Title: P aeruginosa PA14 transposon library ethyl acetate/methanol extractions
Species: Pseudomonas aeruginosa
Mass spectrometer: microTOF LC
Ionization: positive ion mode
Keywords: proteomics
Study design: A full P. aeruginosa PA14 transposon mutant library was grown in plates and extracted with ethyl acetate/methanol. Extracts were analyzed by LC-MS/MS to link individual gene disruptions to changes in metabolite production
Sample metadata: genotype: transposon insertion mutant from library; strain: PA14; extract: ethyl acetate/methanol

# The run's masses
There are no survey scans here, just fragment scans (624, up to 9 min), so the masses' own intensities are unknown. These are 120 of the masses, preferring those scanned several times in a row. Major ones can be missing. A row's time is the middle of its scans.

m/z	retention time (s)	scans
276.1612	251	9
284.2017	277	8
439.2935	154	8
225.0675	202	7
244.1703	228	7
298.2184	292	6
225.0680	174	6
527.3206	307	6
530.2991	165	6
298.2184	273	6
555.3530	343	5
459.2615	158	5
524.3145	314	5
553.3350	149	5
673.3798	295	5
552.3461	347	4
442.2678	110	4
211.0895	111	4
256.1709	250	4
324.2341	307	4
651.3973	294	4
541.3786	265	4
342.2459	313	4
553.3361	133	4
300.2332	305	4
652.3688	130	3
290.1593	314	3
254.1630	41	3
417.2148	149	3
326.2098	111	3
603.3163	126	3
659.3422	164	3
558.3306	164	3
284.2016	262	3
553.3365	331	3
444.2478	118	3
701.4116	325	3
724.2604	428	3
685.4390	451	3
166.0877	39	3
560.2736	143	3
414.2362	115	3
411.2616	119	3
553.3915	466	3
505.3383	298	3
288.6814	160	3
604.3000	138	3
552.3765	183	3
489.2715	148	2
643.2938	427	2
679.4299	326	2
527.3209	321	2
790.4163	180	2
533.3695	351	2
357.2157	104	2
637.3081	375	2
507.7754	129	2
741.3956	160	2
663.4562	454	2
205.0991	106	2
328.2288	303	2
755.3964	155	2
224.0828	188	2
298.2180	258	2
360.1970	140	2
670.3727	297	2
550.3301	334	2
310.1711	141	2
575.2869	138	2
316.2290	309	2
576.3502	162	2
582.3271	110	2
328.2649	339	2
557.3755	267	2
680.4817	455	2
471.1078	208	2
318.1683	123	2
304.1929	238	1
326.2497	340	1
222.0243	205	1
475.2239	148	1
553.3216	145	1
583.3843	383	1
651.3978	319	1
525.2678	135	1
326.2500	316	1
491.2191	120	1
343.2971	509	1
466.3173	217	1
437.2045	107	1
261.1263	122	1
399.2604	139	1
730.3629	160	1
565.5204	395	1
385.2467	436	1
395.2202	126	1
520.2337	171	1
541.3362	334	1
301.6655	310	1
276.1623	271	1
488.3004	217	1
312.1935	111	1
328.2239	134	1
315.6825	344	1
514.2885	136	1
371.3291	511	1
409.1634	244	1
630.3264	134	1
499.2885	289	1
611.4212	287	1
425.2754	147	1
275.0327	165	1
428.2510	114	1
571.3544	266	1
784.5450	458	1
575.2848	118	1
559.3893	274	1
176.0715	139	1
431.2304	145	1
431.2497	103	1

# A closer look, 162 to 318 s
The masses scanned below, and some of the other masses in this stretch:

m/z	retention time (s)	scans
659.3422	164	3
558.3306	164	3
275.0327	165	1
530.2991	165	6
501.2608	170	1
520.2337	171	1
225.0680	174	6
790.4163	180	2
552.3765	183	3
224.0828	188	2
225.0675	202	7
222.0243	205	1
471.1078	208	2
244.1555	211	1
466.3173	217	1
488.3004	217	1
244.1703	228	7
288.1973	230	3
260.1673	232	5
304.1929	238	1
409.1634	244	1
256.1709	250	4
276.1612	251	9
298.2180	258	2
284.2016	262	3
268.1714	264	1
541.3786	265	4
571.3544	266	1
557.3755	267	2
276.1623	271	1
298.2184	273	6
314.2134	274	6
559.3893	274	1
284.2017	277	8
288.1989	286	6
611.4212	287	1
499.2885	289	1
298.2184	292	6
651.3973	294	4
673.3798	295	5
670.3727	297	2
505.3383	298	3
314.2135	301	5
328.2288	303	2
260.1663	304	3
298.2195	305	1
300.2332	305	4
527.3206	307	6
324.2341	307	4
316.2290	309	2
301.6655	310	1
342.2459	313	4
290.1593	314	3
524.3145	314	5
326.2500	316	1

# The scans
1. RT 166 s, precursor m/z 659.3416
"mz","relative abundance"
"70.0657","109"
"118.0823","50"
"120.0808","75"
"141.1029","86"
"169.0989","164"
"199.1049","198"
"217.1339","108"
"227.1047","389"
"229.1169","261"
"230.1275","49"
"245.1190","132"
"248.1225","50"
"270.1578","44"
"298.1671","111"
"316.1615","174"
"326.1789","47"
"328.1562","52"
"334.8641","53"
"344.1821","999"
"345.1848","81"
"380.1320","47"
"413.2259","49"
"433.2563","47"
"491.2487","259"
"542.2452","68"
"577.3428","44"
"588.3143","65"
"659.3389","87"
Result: Tentative composition C32H47N6O9+. Estimated probability 0.58.
Fragment ions: 70.0657 C4H8N+ | 120.0808 C8H10N+ | 141.1029 C7H13N2O+ | 169.0989 C8H13N2O2+ | 199.1049 C4H15N4O5+ | 217.1339 C13H17N2O+ | 230.1275 C13H16N3O+ | 248.1225 C9H18N3O5+ | 659.3389 C32H47N6O9+ precursor
Possible structures for C32H46N6O9 [M+H]+ (probability): CC(NC(=O)C(N)C(C)C)C(=O)N1CCCC1C(=O)NC(Cc1ccccc1)C(=O)N1CCCC1C(=O)NC(CCC(=O)O)C(=O)O 12% | CC(NC(=O)C1CCCN1)C(=O)NC(Cc1ccccc1)C(=O)N1CCCC1C(=O)NC(CCCCNC(=O)CCC(=O)O)C(=O)O (in silico) 11% | none of these 77%

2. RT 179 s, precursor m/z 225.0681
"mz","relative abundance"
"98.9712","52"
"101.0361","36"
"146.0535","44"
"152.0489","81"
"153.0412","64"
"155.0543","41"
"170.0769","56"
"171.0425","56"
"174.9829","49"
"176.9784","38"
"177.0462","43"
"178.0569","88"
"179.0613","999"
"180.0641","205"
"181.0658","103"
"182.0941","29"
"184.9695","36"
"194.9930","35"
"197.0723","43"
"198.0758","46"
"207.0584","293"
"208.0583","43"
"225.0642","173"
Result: phenazine-1-carboxylic acid, O=C(O)c1cccc2nc3ccccc3nc12; C13H8N2O2, [M+H]+. No standard was run. This scan alone may not settle the call. Estimated probability 0.93.
Fragment ions: 152.0489 C11H6N+ (C2H3NO2 lost) | 171.0425 C11H7O2+ (C2H2N2 lost) | 179.0613 C12H7N2+ (CH2O2 lost) | 197.0723 C12H9N2O+ (CO lost) | 225.0642 C13H9N2O2+ precursor
Possible structures for C13H8N2O2 [M+H]+ (probability): phenazine-1-carboxylic acid, O=C(O)c1cccc2nc3ccccc3nc12 93% | none of these 7%

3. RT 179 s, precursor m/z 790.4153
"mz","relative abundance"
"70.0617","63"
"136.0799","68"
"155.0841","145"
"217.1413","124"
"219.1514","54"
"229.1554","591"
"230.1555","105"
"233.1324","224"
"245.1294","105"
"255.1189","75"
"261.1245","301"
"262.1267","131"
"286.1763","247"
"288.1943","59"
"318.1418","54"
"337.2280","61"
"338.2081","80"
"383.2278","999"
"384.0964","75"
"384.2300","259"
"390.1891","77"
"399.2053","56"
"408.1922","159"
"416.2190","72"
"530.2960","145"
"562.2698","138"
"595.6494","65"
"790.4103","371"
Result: Tentatively CCC(C)C(NC(=O)C1CCCN1C(=O)CNC(=O)C1CCCN1C(=O)C(Cc1ccccc1)NC(=O)C1CCCN1C(=O)C(N)Cc1ccc(O)cc1)C(=O)O or a related isomer (C41H55N7O9, [M+H]+). Estimated probability 0.65.
Fragment ions: 155.0841 C12H11+ | 219.1514 C13H19N2O+ | 229.1554 C11H21N2O3+ | 230.1555 C15H20NO+ | 233.1324 C18H17+ | 245.1294 C14H17N2O2+ | 337.2280 C22H29N2O+ | 790.4103 C41H56N7O9+ precursor

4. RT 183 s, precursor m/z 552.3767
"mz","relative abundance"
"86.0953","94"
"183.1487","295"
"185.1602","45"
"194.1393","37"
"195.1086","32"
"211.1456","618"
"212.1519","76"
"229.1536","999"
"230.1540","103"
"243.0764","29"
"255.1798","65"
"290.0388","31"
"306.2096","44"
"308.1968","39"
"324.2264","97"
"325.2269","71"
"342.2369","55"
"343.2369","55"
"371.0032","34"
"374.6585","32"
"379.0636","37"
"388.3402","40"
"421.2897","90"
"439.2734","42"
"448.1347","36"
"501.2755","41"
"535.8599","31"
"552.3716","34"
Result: Ion C28H50N5O6+, likely [M+H]+ of C28H49N5O6; structure open. Estimated probability 0.77.
Fragment ions: 86.0953 C5H12N+ | 183.1487 C10H19N2O+ | 229.1536 C11H21N2O3+ | 230.1540 C15H20NO+ | 255.1798 C12H23N4O2+ | 306.2096 C18H28NO3+ | 325.2269 C16H29N4O3+ | 439.2734 C25H35N4O3+ | 552.3716 C28H50N5O6+ precursor
Possible structures for C28H49N5O6 [M+H]+ (probability): CC(C)CC(N)C(=O)N1CCCC1C(=O)NC(CC(C)C)C(=O)N1CCCC1C(=O)NC(CC(C)C)C(=O)O 15% | CCC(C)C(N)C(=O)N1CCCC1C(=O)NC(C(=O)N1CCCC1C(=O)NC(C(=O)O)C(C)CC)C(C)CC (in silico) 3% | none of these 82%

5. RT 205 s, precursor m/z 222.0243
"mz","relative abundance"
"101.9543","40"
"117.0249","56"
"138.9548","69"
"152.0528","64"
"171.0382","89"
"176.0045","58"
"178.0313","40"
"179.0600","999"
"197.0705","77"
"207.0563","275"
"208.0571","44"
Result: Likely calcium adduct ion: CaC9H12NOS+. This scan alone may not settle the call. Estimated probability 0.55.

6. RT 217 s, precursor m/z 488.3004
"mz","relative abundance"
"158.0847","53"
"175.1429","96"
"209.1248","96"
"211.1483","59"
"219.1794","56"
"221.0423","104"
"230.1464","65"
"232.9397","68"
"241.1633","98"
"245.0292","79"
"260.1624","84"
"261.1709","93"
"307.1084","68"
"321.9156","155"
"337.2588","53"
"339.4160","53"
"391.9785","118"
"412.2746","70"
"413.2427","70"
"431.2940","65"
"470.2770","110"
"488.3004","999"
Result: Tentative composition C26H43NNaO6+. This scan alone may not settle the call.

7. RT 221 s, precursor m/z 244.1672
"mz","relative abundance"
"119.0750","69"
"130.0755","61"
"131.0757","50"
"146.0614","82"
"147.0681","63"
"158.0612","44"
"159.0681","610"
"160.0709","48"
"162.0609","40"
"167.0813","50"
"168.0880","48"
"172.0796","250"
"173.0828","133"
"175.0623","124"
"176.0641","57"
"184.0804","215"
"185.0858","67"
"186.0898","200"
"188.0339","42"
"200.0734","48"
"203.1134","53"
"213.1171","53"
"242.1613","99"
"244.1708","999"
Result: Likely HHQ, CCCCCCCc1cc(=O)c2ccccc2[nH]1 (C16H21NO, [M+H]+). Estimated probability 0.82.
Fragment ions: 146.0614 C9H8NO+ from *c1cc(=O)c2ccccc2[nH]1 | 158.0612 C10H8NO+ from *Cc1cc(=O)c2ccccc2[nH]1 | 186.0898 C12H12NO+ from *CCCc1cc(=O)c2ccccc2[nH]1 | 244.1708 C16H22NO+ precursor
Possible structures for C16H21NO [M+H]+ (probability): HHQ, CCCCCCCc1cc(=O)c2ccccc2[nH]1 82% | none of these 18%

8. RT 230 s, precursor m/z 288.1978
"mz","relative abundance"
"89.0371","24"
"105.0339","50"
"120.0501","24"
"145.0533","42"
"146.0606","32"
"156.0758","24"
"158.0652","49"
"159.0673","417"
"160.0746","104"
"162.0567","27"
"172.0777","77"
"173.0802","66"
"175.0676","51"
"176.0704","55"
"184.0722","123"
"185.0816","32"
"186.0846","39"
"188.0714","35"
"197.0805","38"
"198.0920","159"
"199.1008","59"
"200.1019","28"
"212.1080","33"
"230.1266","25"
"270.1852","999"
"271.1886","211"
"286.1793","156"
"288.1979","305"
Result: Tentative composition C18H26NO2+. This scan alone may not settle the call. Estimated probability 0.65.
Fragment ions: 105.0339 C7H5O+ | 160.0746 C10H10NO+ | 176.0704 C10H10NO2+ | 270.1852 C18H24NO+ (H2O lost) | 288.1979 C18H26NO2+ precursor

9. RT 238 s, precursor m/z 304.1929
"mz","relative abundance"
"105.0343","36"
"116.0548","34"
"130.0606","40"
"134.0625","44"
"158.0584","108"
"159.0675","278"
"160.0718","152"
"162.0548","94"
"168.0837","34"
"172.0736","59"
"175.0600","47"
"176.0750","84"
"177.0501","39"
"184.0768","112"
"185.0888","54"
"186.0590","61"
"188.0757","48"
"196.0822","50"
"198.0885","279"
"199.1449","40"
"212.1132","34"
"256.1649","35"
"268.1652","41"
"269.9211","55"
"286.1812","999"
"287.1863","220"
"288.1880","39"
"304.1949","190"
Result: Tentative composition C18H26NO3+. This scan alone may not settle the call. Estimated probability 0.77.
Fragment ions: 158.0584 C10H8NO+ | 162.0548 C9H8NO2+ | 172.0736 C11H10NO+ | 286.1812 C18H24NO2+ (H2O lost)

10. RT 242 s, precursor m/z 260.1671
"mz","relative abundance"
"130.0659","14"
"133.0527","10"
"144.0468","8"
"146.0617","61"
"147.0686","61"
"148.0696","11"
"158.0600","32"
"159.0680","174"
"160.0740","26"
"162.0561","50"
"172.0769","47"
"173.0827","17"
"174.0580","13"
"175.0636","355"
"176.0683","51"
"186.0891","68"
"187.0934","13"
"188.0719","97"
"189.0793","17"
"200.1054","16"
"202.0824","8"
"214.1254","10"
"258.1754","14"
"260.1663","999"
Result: Likely calcium adduct ion: CaC15H26N+. Estimated probability 0.82.

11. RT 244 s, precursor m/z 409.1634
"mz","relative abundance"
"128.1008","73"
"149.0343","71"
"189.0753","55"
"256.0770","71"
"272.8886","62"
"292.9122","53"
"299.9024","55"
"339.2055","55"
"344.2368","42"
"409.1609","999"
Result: Tentative composition C22H26NaO6+. Another ion of the same compound would help confirm this.

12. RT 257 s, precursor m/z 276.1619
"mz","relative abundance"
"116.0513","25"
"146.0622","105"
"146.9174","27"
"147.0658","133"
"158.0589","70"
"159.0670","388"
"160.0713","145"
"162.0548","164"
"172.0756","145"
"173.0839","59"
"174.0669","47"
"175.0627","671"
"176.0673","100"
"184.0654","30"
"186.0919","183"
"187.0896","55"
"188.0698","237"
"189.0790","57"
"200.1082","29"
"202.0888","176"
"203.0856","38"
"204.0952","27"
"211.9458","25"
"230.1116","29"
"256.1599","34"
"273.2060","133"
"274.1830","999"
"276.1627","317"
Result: Ion C16H22NO3+, likely [M+H]+ of C16H21NO3; structure open. Estimated probability 0.79. Likely class: Quinolines and derivatives. This scan alone may not settle the call.
Fragment ions: 158.0589 C10H8NO+ | 162.0548 C9H8NO2+ | 172.0756 C11H10NO+ | 186.0919 C12H12NO+ (C4H10O2 lost) | 188.0698 C11H10NO2+ (C5H12O lost) | 276.1627 C16H22NO3+ precursor
Possible structures (probability): 2-heptyl-1,3-dihydroxyquinolin-4-one, CCCCCCCc1c(O)c(=O)c2ccccc2n1O as [M+H]+ 11% | 1-hydroxy-2-(7-hydroxyheptyl)quinolin-1-ium-4-ol, OCCCCCCCc1cc(O)c2ccccc2[n+]1O as [M+H]+ 9% | 3-hydroxy-2-(7-hydroxyheptyl)-1H-quinolin-4-one, OCCCCCCCc1nc2ccccc2c(O)c1O as [M+H]+ (in silico) 9% | none of these 71%

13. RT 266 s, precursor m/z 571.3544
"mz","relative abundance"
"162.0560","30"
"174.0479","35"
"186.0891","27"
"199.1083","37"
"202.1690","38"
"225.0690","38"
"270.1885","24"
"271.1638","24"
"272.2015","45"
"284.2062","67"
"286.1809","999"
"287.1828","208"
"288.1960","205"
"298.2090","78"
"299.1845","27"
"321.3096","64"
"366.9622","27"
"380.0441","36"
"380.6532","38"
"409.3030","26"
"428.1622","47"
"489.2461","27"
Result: Tentatively 1-hydroxy-2-(non-1-en-1-yl)quinolin-4-one, CCCCCCCC=Cc1cc(=O)c2ccccc2n1O (C18H23NO2, [2M+H]+). Estimated probability 0.50. Likely class: Quinolines and derivatives. Another ion of the same compound would help confirm this.
Fragment ions: 272.2015 C18H26NO+ | 286.1809 C18H24NO2+ | 288.1960 C18H26NO2+

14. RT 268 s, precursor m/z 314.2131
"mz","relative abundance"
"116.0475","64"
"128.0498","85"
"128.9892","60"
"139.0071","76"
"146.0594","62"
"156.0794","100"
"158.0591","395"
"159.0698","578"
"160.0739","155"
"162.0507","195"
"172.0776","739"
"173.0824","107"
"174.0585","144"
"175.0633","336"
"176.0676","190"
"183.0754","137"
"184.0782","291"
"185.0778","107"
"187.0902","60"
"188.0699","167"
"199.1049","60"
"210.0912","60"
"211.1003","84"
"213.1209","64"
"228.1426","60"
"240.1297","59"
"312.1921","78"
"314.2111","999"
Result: Ion C20H28NO2+, likely [M+H]+ of C20H27NO2; structure open.

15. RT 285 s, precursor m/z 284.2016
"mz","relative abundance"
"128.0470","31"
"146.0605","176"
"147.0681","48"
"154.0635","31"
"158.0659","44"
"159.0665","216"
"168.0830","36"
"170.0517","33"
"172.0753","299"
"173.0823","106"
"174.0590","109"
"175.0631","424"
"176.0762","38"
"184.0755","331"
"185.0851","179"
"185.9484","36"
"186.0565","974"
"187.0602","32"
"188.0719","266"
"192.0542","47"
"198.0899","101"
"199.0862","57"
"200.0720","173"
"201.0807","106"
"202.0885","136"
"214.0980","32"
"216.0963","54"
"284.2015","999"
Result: Likely calcium adduct ion: CaC13H30N3O+. Estimated probability 0.91.

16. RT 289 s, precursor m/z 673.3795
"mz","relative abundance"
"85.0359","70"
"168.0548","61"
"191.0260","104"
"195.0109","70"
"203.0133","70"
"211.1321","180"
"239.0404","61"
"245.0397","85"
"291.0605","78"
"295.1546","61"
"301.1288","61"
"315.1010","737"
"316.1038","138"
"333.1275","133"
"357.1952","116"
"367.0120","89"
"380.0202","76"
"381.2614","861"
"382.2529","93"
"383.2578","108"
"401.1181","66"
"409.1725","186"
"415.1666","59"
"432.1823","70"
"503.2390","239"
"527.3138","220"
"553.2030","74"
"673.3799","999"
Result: Tentative composition C32H58NaO13+. Estimated probability 0.58.
Fragment ions: 239.0404 C7H11O9+ | 527.3138 C26H48NaO9+ | 673.3799 C32H58NaO13+ precursor
Possible structures for C32H58O13 [M+Na]+ (probability): Rha-Rha-C10-C10, CCCCCCCC(CC(=O)O)OC(=O)CC(CCCCCCC)OC1OC(C)C(O)C(O)C1OC1OC(C)C(O)C(O)C1O 39% | CCCCCCCC(CC(=O)O)OC(=O)CC(CCCCCCC)OC1OC(C)C(O)C(OC2OC(C)C(O)C(O)C2O)C1O 4% | CCCCCC(C)C(CC(=O)O)OC(=O)CC(OC1OC(C)C(O)C(O)C1OC1OC(C)C(O)C(O)C1O)C(C)CCCCC 4% | none of these 53%

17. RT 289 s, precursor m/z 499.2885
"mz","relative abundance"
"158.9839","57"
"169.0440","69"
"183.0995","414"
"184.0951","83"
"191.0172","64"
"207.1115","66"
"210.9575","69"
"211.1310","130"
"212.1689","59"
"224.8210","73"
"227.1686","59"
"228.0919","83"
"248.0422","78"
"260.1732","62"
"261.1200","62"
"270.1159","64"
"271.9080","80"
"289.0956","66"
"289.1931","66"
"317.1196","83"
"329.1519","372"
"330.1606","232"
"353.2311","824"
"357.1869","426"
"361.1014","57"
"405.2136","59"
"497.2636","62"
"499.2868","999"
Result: Ion C24H44NaO9+, likely [M+Na]+ of C24H44O9; structure open. This scan alone may not settle the call. Estimated probability 0.83.
Possible structures for C24H44O9 [M+Na]+ (probability): CCCCCCCC(CC(=O)O)OC(=O)CC(CCCCC)OC1OC(C)C(O)C(O)C1O 22% | none of these 78%

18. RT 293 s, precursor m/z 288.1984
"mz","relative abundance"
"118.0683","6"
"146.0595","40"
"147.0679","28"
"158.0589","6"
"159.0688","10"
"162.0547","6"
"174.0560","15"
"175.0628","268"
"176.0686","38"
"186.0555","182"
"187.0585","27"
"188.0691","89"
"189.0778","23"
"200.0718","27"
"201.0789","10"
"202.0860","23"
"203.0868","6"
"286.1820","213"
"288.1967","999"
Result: Likely calcium adduct ion: CaC17H30N+. Estimated probability 0.56.

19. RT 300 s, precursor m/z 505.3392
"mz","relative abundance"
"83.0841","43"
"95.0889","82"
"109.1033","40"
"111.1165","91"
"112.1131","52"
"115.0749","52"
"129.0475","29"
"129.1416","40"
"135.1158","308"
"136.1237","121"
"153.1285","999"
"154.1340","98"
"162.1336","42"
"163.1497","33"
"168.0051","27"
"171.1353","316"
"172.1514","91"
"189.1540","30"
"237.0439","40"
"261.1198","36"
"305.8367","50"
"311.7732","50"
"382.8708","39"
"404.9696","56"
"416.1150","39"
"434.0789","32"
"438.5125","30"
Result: Likely Rha-C10-C10, CCCCCCCC(CC(=O)O)OC(=O)CC(CCCCCCC)OC1OC(C)C(O)C(O)C1O or a close isomer (C26H48O9, [M+H]+). Estimated probability 0.76.
Fragment ions: 83.0841 C6H11+ | 111.1165 C8H15+ | 115.0749 C6H11O2+ | 135.1158 C10H15+ | 153.1285 C10H17O+

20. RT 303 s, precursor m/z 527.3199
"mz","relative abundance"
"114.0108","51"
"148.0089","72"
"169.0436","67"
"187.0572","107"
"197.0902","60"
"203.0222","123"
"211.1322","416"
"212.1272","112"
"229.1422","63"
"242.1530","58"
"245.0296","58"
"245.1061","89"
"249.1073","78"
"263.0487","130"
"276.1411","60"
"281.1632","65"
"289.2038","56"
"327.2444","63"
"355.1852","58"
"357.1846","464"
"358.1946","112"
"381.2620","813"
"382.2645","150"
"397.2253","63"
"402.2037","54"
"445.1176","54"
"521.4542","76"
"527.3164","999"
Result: Tentatively Rha-C10-C10, CCCCCCCC(CC(=O)O)OC(=O)CC(CCCCCCC)OC1OC(C)C(O)C(O)C1O or a related isomer (C26H48O9, [M+Na]+). Estimated probability 0.58.
Fragment ions: 187.0572 C6H12NaO5+ | 249.1073 C12H18NaO4+ | 289.2038 C15H29O5+ | 357.1846 C16H30NaO7+ | 381.2620 C20H38NaO5+ | 527.3164 C26H48NaO9+ precursor
Possible structures for C26H48O9 [M+Na]+ (probability): Rha-C10-C10, CCCCCCCC(CC(=O)O)OC(=O)CC(CCCCCCC)OC1OC(C)C(O)C(O)C1O 43% | none of these 57%

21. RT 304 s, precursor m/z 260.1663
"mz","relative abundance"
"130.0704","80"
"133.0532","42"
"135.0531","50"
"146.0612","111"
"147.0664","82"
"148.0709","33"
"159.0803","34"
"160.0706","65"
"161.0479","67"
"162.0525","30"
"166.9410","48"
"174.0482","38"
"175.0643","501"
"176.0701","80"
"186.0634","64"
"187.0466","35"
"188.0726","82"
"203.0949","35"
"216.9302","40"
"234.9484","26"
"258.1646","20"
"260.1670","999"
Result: Ion C16H22NO2+, likely [M+H]+ of C16H21NO2; structure open. Estimated probability 0.72.
Fragment ions: 146.0612 C9H8NO+ | 159.0803 C11H11O+ | 188.0726 C11H10NO2+ (C5H12 lost)
Possible structures for C16H21NO2 [M+H]+ (probability): 2-heptyl-3-hydroxy-4(1H)-Quinolone, CCCCCCCc1nc2ccccc2c(O)c1O 23% | none of these 77%

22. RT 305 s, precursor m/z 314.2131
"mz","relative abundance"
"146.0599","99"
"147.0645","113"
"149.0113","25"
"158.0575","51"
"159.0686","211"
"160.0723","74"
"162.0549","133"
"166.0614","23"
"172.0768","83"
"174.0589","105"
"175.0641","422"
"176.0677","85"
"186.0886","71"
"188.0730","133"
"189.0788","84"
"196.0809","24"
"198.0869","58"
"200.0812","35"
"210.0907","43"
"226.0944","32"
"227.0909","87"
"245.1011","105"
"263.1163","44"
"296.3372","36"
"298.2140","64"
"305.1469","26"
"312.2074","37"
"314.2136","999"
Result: Tentative composition C20H28NO2+. This scan alone may not settle the call. Estimated probability 0.83.
Fragment ions: 146.0599 C9H8NO+ | 162.0549 C9H8NO2+ | 172.0768 C11H10NO+
Possible structures for C20H27NO2 [M+H]+ (probability): 1-hydroxy-2-[(Z)-undec-4-enyl]quinolin-4-one, CCCCCCC=CCCCc1cc(=O)c2ccccc2n1O 10% | 1-methoxy-3-methyl-2-[(E)-non-2-enyl]quinolin-4-one, CCCCCCC=CCc1c(C)c(=O)c2ccccc2n1OC 7% | none of these 83%

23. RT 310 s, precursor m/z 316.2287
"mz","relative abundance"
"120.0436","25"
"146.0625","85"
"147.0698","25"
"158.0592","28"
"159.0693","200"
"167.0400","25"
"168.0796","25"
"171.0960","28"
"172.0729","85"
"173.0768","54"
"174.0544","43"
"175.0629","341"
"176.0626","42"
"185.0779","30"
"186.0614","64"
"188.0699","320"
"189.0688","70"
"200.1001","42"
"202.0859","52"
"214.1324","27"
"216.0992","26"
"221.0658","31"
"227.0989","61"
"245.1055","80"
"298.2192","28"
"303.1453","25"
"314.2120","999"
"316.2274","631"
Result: Likely calcium adduct ion: CaC17H35NNa+. Estimated probability 0.68.

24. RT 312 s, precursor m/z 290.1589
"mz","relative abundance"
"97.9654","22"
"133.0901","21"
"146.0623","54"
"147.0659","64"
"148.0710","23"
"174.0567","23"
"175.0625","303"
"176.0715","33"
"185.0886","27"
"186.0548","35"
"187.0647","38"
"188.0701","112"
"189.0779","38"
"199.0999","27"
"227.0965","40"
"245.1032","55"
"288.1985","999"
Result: Tentative composition C14H20N5O2+. Some main peaks are unassigned, so the spectrum may be mixed.

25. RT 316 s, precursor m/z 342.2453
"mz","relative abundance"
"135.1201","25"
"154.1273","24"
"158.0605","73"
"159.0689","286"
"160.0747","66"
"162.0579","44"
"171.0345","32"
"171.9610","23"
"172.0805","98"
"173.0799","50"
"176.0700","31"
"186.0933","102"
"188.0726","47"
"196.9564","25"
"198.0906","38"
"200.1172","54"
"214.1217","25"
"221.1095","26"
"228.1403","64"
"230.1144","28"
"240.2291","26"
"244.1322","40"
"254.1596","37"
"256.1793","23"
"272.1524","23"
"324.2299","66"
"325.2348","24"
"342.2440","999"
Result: Tentative composition C22H32NO2+. This scan alone may not settle the call. Estimated probability 0.79.
Fragment ions: 158.0605 C10H8NO+ | 176.0700 C10H10NO2+ | 186.0933 C12H12NO+ | 188.0726 C11H10NO2+ | 198.0906 C13H12NO+ | 214.1217 C14H16NO+ | 228.1403 C15H18NO+ | 244.1322 C15H18NO2+ (C7H14 lost) | 324.2299 C22H30NO+ (H2O lost) | 342.2440 C22H32NO2+ precursor

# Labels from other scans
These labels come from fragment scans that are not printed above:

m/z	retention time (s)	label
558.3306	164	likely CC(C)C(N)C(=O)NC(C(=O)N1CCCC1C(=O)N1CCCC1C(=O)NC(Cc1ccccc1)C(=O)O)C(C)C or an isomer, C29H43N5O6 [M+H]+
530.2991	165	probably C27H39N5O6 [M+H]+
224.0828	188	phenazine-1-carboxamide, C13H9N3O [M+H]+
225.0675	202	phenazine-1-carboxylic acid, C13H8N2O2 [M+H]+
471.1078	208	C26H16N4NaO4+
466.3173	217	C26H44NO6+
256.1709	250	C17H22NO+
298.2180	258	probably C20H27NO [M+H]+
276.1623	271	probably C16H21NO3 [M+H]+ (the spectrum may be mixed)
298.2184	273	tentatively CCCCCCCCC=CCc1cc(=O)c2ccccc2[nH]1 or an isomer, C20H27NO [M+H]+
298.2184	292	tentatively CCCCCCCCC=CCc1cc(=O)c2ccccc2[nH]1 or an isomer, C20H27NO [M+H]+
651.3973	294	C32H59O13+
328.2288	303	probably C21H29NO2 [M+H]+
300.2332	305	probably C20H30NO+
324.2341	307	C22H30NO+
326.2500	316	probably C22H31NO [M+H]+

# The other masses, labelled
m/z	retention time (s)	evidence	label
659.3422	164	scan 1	tentatively C32H47N6O9+
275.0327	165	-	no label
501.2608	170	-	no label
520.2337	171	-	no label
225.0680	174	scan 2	likely phenazine-1-carboxylic acid, C13H8N2O2 [M+H]+
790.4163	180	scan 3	tentatively CCC(C)C(NC(=O)C1CCCN1C(=O)CNC(=O)C1CCCN1C(=O)C(Cc1ccccc1)NC(=O)C1CCCN1C(=O)C(N)Cc1ccc(O)cc1)C(=O)O or an isomer, C41H55N7O9 [M+H]+
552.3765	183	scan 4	probably C28H49N5O6 [M+H]+
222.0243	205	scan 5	probably a calcium adduct ion
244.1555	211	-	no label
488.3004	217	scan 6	tentatively C26H43NNaO6+
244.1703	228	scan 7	likely HHQ, C16H21NO [M+H]+
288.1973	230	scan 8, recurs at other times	tentatively C18H26NO2+ (perhaps background, or a peak's tail)
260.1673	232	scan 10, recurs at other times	probably a calcium adduct ion (perhaps background, or a peak's tail)
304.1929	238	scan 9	tentatively C18H26NO3+
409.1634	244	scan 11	tentatively C22H26NaO6+
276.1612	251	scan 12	probably C16H21NO3 [M+H]+
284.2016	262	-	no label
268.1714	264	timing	probably [M+H-H2O]+ of the molecule that gives 571.3544 (tentatively 1-hydroxy-2-(non-1-en-1-yl)quinolin-4-one)
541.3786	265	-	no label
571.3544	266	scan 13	tentatively 1-hydroxy-2-(non-1-en-1-yl)quinolin-4-one, C18H23NO2 [2M+H]+
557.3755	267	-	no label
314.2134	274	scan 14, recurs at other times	probably C20H27NO2 [M+H]+ (perhaps background, or a peak's tail)
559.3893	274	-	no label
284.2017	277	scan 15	probably a calcium adduct ion
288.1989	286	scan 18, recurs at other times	probably a calcium adduct ion (perhaps background, or a peak's tail)
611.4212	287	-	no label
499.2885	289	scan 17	probably C24H44O9 [M+Na]+
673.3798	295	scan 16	tentatively C32H58NaO13+
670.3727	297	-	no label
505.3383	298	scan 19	likely Rha-C10-C10 or an isomer, C26H48O9 [M+H]+
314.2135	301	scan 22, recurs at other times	tentatively C20H28NO2+ (perhaps background, or a peak's tail)
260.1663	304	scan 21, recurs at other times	probably C16H21NO2 [M+H]+ (perhaps background, or a peak's tail)
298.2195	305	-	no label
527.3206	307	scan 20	tentatively Rha-C10-C10 or an isomer, C26H48O9 [M+Na]+
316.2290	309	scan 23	probably a calcium adduct ion
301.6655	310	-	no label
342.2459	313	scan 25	tentatively C22H32NO2+
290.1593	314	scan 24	tentatively C14H20N5O2+ (the spectrum may be mixed)
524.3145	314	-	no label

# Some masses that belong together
- At 266 s, 2 masses probably come from one molecule, tentatively 1-hydroxy-2-(non-1-en-1-yl)quinolin-4-one (C18H23NO2): 571.3544 [2M+H]+ and 268.1714 [M+H-H2O]+.